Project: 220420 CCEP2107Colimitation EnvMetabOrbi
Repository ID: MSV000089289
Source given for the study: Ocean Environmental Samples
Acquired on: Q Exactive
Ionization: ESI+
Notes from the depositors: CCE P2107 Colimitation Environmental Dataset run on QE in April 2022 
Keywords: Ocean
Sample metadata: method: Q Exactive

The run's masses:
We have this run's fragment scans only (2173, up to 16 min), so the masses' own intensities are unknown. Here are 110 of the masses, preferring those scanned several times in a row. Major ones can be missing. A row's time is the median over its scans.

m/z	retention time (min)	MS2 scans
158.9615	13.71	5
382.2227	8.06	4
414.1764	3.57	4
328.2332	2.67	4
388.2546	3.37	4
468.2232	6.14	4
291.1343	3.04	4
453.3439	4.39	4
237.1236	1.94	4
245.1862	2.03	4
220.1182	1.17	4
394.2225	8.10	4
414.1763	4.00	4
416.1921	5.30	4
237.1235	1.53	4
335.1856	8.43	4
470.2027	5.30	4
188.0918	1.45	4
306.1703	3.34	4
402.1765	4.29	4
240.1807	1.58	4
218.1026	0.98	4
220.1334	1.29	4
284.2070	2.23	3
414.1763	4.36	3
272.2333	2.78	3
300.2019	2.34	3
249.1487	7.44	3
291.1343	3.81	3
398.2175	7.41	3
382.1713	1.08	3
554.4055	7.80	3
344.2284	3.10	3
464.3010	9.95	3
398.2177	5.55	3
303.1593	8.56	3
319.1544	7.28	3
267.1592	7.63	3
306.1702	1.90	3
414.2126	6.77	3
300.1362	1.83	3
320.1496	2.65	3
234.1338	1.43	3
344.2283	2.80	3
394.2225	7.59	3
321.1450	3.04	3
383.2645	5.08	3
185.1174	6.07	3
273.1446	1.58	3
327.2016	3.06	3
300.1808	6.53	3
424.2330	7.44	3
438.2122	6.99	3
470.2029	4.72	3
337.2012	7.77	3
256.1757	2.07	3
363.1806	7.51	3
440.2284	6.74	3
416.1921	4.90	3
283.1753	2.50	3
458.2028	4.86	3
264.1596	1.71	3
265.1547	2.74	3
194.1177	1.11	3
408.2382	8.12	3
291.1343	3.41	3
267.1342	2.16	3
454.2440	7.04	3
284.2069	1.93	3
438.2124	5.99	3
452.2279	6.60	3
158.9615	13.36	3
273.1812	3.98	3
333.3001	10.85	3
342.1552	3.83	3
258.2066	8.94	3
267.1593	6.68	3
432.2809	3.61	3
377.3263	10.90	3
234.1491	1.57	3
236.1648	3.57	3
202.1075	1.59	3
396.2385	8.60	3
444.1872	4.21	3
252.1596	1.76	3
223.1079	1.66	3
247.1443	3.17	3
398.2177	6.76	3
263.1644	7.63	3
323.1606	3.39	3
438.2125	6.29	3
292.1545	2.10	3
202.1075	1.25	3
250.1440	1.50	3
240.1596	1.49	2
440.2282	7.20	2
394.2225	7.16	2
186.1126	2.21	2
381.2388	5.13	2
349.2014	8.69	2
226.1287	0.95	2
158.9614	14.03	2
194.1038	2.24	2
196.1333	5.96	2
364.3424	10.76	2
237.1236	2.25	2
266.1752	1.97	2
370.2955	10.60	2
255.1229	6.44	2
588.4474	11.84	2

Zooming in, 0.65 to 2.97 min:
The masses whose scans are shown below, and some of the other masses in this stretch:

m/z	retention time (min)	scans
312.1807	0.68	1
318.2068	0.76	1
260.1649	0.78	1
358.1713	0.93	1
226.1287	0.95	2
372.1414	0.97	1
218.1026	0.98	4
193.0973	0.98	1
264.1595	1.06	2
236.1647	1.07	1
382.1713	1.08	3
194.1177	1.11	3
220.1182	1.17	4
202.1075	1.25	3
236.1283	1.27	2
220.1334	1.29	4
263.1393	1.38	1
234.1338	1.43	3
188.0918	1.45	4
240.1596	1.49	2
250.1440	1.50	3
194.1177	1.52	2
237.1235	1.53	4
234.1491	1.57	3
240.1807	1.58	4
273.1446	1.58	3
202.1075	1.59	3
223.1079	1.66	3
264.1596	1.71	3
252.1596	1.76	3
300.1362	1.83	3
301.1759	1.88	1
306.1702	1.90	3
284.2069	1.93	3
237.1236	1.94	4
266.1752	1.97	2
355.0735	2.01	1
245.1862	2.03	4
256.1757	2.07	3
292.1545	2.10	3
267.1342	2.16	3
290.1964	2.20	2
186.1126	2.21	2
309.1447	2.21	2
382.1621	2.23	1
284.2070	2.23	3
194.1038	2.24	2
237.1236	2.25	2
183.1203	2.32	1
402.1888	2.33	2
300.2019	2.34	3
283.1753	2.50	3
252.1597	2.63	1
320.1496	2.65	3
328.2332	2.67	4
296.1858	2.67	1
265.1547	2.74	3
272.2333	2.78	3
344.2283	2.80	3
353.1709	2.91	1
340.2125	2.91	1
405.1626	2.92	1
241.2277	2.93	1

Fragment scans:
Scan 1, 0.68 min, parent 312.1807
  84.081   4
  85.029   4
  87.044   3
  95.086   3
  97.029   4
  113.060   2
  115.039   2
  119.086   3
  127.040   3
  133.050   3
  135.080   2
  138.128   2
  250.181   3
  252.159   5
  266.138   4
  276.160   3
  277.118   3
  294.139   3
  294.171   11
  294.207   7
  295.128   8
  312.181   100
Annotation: Ion formula probably C16H26NO5+.
Peak assignments: 312.181 C16H26NO5+ (precursor); 294.171 C16H24NO4+ (H2O lost); 276.160 C16H22NO3+ (2 H2O lost); 266.138 C14H20NO4+ (C2H6O lost); 252.159 C14H22NO3+ (C2H4O2 lost); 250.181 C15H24NO2+ (CH2O3 lost); 138.128 C9H16N+ (C7H10O5 lost); 135.080 C9H11O+ (C7H15NO4 lost); 133.050 C5H9O4+ (C11H17NO lost); 127.040 C6H7O3+ (C10H19NO2 lost); 119.086 C9H11+ (C7H15NO5 lost); 115.039 C5H7O3+ (C11H19NO2 lost); 113.060 C6H9O2+ (C10H17NO3 lost); 97.029 C5H5O2+; 95.086 C7H11+; 87.044 C4H7O2+; 85.029 C4H5O2+; 84.081 C5H10N+

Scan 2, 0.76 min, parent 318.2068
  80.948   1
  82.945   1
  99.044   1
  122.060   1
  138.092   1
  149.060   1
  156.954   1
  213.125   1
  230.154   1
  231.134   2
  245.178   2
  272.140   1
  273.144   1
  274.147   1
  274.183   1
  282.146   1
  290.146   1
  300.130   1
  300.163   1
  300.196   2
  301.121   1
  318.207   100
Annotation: Ion formula probably C19H28NO3+.

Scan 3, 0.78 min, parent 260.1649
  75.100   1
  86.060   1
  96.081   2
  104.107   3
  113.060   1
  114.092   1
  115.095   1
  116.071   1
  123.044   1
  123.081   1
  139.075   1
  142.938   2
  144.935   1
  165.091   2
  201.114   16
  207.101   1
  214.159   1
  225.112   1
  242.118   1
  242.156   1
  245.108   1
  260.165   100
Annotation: Ion formula probably C16H22NO2+.

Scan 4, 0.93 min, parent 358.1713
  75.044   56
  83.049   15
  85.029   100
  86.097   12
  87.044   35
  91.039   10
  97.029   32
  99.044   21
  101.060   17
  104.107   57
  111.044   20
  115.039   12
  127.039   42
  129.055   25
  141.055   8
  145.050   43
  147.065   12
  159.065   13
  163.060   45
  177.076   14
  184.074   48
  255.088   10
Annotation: Formula candidates: C13H28NO10+, score 0.88. Assuming C13H28NO10+: fragments: 177.076 C7H13O5+, 163.060 C6H11O5+, 159.065 C7H11O4+, 147.065 C6H11O4+, 145.050 C6H9O4+, 141.055 C7H9O3+, 129.055 C6H9O3+, 127.039 C6H7O3+, 115.039 C5H7O3+, 111.044 C6H7O2+, 101.060 C5H9O2+, 99.044 C5H7O2+, 97.029 C5H5O2+, 91.039 C3H7O3+, 87.044 C4H7O2+, 85.029 C4H5O2+, 83.049 C5H7O+, 75.044 C3H7O2+. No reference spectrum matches.

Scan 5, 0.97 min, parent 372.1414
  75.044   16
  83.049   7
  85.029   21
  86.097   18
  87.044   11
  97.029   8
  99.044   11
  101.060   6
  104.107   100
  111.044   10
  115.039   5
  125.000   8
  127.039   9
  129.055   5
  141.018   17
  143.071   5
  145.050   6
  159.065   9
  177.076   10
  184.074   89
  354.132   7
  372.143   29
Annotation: Ion C13H27NO9P+, likely [M+H]+ of C13H26NO9P; structure open. Class: Glycerophospholipids.
Peak assignments: 372.143 C13H27NO9P+ (precursor); 354.132 C13H25NO8P+ (H2O lost); 184.074 C5H15NO4P+ (C8H12O5 lost); 177.076 C7H13O5+ (C6H14NO4P lost); 159.065 C7H11O4+; 145.050 C6H9O4+; 143.071 C7H11O3+; 141.018 C6H5O4+; 129.055 C6H9O3+; 127.039 C6H7O3+; 125.000 C2H6O4P+; 115.039 C5H7O3+; 111.044 C6H7O2+; 104.107 C5H14NO+; 101.060 C5H9O2+; 99.044 C5H7O2+; 97.029 C5H5O2+; 87.044 C4H7O2+; 86.097 C5H12N+; 85.029 C4H5O2+; 83.049 C5H7O+; 75.044 C3H7O2+

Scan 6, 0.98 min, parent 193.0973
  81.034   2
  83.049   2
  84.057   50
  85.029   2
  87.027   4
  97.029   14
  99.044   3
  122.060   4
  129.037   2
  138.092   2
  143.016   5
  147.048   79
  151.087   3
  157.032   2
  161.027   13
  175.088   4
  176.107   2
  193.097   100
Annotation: Ion formula probably C10H13N2O2+.

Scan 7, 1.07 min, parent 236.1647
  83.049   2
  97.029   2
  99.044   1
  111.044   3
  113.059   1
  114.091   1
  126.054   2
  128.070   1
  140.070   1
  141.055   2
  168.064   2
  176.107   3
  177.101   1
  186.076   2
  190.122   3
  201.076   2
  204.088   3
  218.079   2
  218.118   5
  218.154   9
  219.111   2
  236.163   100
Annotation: Mass differences fit H2O to 218.154, C2H6O to 190.122. Fragments with one fitting formula: 111.044 C6H7O2+, 97.029 C5H5O2+, 83.049 C5H7O+. Formula: undetermined. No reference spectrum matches.

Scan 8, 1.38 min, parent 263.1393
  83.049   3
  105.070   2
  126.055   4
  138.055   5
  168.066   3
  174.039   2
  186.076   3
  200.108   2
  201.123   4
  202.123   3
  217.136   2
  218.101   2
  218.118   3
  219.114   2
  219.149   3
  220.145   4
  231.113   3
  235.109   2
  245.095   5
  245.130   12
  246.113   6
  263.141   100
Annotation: Mass differences fit NH3 to 246.113, CH4O to 231.113, CO2 to 219.149, CH3NO to 218.118. Fragments with one fitting formula: 168.066 C8H10NO3+, 138.055 C7H8NO2+, 126.055 C6H8NO2+, 105.070 C8H9+, 83.049 C5H7O+. Formula: undetermined. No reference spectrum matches.

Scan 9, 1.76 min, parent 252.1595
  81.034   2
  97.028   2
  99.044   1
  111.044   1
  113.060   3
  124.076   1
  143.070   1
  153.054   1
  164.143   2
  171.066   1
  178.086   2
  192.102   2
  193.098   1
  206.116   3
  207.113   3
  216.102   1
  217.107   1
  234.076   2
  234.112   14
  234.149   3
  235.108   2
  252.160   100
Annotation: The ion is C14H22NO3+.

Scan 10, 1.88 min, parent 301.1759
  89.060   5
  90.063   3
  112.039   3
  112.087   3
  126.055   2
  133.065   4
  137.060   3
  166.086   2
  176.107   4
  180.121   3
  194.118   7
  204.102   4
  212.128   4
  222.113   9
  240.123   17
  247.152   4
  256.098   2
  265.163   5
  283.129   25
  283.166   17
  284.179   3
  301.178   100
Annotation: Mass differences fit H2O to 283.166. Fragments with one fitting formula: 137.060 C8H9O2+, 126.055 C6H8NO2+, 112.087 C5H10N3+, 112.039 C5H6NO2+, 89.060 C4H9O2+. Formula: undetermined. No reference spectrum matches.

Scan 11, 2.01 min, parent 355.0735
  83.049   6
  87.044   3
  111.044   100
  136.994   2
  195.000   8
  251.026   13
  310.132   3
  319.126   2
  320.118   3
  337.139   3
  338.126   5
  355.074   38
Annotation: Formula candidates: C19H16O5P+, score 0.70; C20H16ClO4+, score 0.10. If right, neutral C19H15O5P, [M+H]+. Assuming C19H16O5P+: assigned ions: 111.044 C6H7O2+, 83.049 C5H7O+. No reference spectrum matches.

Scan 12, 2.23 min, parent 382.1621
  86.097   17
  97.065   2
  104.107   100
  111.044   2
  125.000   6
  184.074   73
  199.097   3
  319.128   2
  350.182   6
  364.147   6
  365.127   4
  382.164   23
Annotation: Fragments with one fitting formula: 104.107 C5H14NO+, 86.097 C5H12N+. Formula candidates: C15H29NO8P+, score 0.23. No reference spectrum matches.

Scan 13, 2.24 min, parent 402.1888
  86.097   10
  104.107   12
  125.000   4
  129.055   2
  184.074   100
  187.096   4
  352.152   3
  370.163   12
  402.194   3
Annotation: Ion C15H33NO9P+, likely [M+H]+ of C15H32NO9P; structure open.
Peak assignments: 402.194 C15H33NO9P+ (precursor); 370.163 C14H29NO8P+ (CH4O lost); 184.074 C5H15NO4P+; 125.000 C2H6O4P+; 104.107 C5H14NO+; 86.097 C5H12N+

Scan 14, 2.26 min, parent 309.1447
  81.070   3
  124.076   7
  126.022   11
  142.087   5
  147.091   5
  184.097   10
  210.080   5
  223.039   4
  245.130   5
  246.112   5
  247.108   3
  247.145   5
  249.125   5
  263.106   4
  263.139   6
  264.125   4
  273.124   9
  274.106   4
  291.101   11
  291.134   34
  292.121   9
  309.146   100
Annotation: Ion formula probably C15H21N2O5+.
Peak assignments: 309.146 C15H21N2O5+ (precursor); 291.134 C15H19N2O4+ (H2O lost); 273.124 C15H17N2O3+ (2 H2O lost); 263.139 C14H19N2O3+ (CH2O2 lost); 247.145 C14H19N2O2+ (CH2O3 lost); 247.108 C13H15N2O3+ (C2H6O2 lost); 246.112 C14H16NO3+ (CH5NO2 lost); 210.080 C13H10N2O+•; 184.097 C9H14NO3+ (C6H7NO2 lost); 147.091 C9H11N2+ (C6H10O5 lost); 142.087 C7H12NO2+ (C8H9NO3 lost); 124.076 C7H10NO+ (C8H11NO4 lost); 81.070 C6H9+

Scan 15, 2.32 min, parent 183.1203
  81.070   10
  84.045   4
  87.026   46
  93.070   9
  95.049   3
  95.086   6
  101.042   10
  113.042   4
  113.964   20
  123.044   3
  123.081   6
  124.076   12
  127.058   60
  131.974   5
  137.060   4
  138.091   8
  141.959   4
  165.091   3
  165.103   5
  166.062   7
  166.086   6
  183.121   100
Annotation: Ion formula probably C11H19S+.
Peak assignments: 183.121 C11H19S+ (precursor); 127.058 C7H11S+ (C4H8 lost); 113.042 C6H9S+ (C5H10 lost); 101.042 C5H9S+ (C6H10 lost); 95.086 C7H11+ (C4H8S lost); 93.070 C7H9+ (C4H10S lost); 87.026 C4H7S+ (C7H12 lost); 81.070 C6H9+ (C5H10S lost)

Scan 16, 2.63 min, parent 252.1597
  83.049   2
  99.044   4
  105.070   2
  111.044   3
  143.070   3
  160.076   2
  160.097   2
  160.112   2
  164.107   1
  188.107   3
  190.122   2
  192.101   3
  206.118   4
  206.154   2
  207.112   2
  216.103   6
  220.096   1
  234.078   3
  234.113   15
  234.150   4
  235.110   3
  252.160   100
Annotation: Ion formula probably C14H22NO3+.
Peak assignments: 252.160 C14H22NO3+ (precursor); 234.150 C14H20NO2+ (H2O lost); 206.154 C13H20NO+ (CH2O2 lost); 206.118 C12H16NO2+ (C2H6O lost); 192.101 C11H14NO2+ (C3H8O lost); 190.122 C12H16NO+ (C2H6O2 lost); 188.107 C12H14NO+; 164.107 C10H14NO+ (C4H8O2 lost); 160.112 C11H14N+ (C3H8O3 lost); 160.097 C7H14NO3+ (C7H8 lost); 143.070 C7H11O3+ (C7H11N lost); 111.044 C6H7O2+ (C8H15NO lost); 105.070 C8H9+ (C6H13NO3 lost); 99.044 C5H7O2+ (C9H15NO lost); 83.049 C5H7O+ (C9H15NO2 lost)

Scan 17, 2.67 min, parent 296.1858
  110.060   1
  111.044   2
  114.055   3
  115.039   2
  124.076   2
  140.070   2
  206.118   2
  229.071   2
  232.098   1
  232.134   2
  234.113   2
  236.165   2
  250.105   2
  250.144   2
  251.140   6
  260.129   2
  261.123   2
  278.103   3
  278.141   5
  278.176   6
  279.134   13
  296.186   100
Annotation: The ion is C16H26NO4+. Another ion of the same compound would help confirm this.

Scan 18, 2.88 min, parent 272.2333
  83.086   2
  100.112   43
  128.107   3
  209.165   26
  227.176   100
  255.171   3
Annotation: Mass differences fit C2H7N to 227.176. Formula candidates: C14H30N3O2+, score 0.76. If right, neutral C14H29N3O2, [M+H]+. Assuming C14H30N3O2+: fragment formulas: 227.176 C12H23N2O2+, 209.165 C12H21N2O+, 100.112 C6H14N+. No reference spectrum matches.

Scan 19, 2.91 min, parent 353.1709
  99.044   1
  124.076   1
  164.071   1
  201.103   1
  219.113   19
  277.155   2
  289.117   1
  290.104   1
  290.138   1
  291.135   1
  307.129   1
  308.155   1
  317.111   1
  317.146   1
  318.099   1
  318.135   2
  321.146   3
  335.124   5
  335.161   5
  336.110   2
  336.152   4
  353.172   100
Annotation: Ion C17H25N2O6+, likely [M+H]+ of C17H24N2O6; structure open. A better scan would help confirm this.
Peak assignments: 353.172 C17H25N2O6+ (precursor); 335.161 C17H23N2O5+ (H2O lost); 321.146 C16H21N2O5+ (CH4O lost); 318.135 C17H20NO5+ (H2O + NH3 lost); 307.129 C15H19N2O5+ (C2H6O lost); 291.135 C15H19N2O4+ (C2H6O2 lost); 277.155 C15H21N2O3+ (C2H4O3 lost); 219.113 C12H15N2O2+ (C5H10O4 lost); 201.103 C12H13N2O+ (C5H12O5 lost); 164.071 C9H10NO2+ (C8H15NO4 lost); 124.076 C7H10NO+; 99.044 C5H7O2+

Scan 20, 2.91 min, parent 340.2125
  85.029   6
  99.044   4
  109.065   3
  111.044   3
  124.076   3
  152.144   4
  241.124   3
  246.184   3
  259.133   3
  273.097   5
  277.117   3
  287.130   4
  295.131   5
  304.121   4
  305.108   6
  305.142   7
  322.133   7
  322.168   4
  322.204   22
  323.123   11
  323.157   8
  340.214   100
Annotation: Fragments with one fitting formula: 152.144 C10H18N+, 124.076 C7H10NO+, 111.044 C6H7O2+, 109.065 C7H9O+, 99.044 C5H7O2+, 85.029 C4H5O2+. Formula: undetermined. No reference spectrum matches.

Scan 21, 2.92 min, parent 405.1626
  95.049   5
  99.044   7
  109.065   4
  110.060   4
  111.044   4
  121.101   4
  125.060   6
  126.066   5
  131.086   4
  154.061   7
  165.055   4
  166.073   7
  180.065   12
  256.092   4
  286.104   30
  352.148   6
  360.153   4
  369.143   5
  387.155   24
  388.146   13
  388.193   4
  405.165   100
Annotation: Mass differences fit 2 H2O to 369.143. Fragments with one fitting formula: 166.073 C6H8N5O+, 154.061 C6H8N3O2+, 131.086 C10H11+, 125.060 C7H9O2+, 121.101 C9H13+, 111.044 C6H7O2+, 110.060 C6H8NO+, 109.065 C7H9O+, 99.044 C5H7O2+, 95.049 C6H7O+. Formula: undetermined. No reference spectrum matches.

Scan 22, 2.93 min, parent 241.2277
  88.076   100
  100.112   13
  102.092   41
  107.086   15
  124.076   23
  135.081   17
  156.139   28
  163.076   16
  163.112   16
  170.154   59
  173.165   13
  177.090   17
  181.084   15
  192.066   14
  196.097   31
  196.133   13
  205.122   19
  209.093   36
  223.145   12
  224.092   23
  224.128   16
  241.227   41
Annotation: The ion is C14H29N2O+. A better scan would help confirm this.
Peak assignments: 241.227 C14H29N2O+ (precursor); 173.165 C9H21N2O+ (C5H8 lost); 170.154 C10H20NO+ (C4H9N lost); 156.139 C9H18NO+ (C5H11N lost); 124.076 C7H10NO+; 107.086 C8H11+; 102.092 C5H12NO+ (C9H17N lost); 100.112 C6H14N+ (C8H15NO lost); 88.076 C4H10NO+ (C10H19N lost)

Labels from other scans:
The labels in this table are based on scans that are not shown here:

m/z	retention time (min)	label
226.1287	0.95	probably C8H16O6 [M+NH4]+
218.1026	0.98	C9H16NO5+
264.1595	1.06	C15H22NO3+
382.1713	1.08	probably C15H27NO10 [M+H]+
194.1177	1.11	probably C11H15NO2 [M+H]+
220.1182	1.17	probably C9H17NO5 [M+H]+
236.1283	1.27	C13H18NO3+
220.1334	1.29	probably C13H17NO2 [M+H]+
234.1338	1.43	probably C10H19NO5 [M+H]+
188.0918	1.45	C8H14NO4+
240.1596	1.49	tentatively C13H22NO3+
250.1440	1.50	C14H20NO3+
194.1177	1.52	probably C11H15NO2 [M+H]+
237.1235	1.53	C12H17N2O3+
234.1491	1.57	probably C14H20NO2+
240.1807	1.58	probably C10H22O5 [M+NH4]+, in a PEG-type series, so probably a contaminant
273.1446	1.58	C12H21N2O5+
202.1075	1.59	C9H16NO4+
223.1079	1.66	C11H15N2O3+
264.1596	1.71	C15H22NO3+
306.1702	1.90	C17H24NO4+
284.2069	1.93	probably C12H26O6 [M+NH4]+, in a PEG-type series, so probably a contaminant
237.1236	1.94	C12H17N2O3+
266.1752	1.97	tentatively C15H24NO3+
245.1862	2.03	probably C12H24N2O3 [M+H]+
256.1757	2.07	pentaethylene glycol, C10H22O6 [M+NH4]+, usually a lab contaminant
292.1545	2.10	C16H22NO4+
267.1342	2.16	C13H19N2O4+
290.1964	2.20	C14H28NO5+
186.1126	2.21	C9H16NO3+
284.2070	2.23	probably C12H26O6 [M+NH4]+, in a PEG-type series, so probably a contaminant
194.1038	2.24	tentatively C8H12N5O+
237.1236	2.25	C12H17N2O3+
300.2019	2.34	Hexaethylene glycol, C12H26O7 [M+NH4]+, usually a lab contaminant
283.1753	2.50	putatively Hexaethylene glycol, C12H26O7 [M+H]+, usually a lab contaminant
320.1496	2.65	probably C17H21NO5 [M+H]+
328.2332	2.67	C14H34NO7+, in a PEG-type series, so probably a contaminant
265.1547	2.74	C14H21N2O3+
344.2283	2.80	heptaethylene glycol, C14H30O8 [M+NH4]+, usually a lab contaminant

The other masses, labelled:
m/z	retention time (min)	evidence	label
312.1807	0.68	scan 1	tentatively C16H26NO5+
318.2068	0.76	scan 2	tentatively C19H28NO3+
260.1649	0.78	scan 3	tentatively C16H22NO2+
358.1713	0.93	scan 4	unassigned
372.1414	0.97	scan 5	probably C13H26NO9P [M+H]+
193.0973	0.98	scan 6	tentatively C10H13N2O2+
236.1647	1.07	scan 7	unassigned
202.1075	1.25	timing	probably [M+H-H2O]+ of the molecule that gives 220.1182 (C9H17NO5)
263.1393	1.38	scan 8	unassigned
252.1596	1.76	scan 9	probably C14H22NO3+
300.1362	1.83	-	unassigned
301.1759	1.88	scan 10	unassigned
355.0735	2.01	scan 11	unassigned
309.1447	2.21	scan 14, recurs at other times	tentatively C15H21N2O5+ (perhaps background, or a peak's tail)
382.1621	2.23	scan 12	unassigned
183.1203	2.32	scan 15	tentatively C11H19S+
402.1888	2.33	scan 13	probably C15H32NO9P [M+H]+
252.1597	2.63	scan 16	tentatively C14H22NO3+
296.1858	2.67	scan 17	probably C16H26NO4+
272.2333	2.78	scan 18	unassigned
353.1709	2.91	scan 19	probably C17H24N2O6 [M+H]+
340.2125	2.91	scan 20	unassigned
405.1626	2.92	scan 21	unassigned
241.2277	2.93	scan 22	probably C14H29N2O+

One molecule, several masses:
- At 1.17 min, 2 masses probably come from one molecule, C9H17NO5: 220.1182 [M+H]+ and 202.1075 [M+H-H2O]+.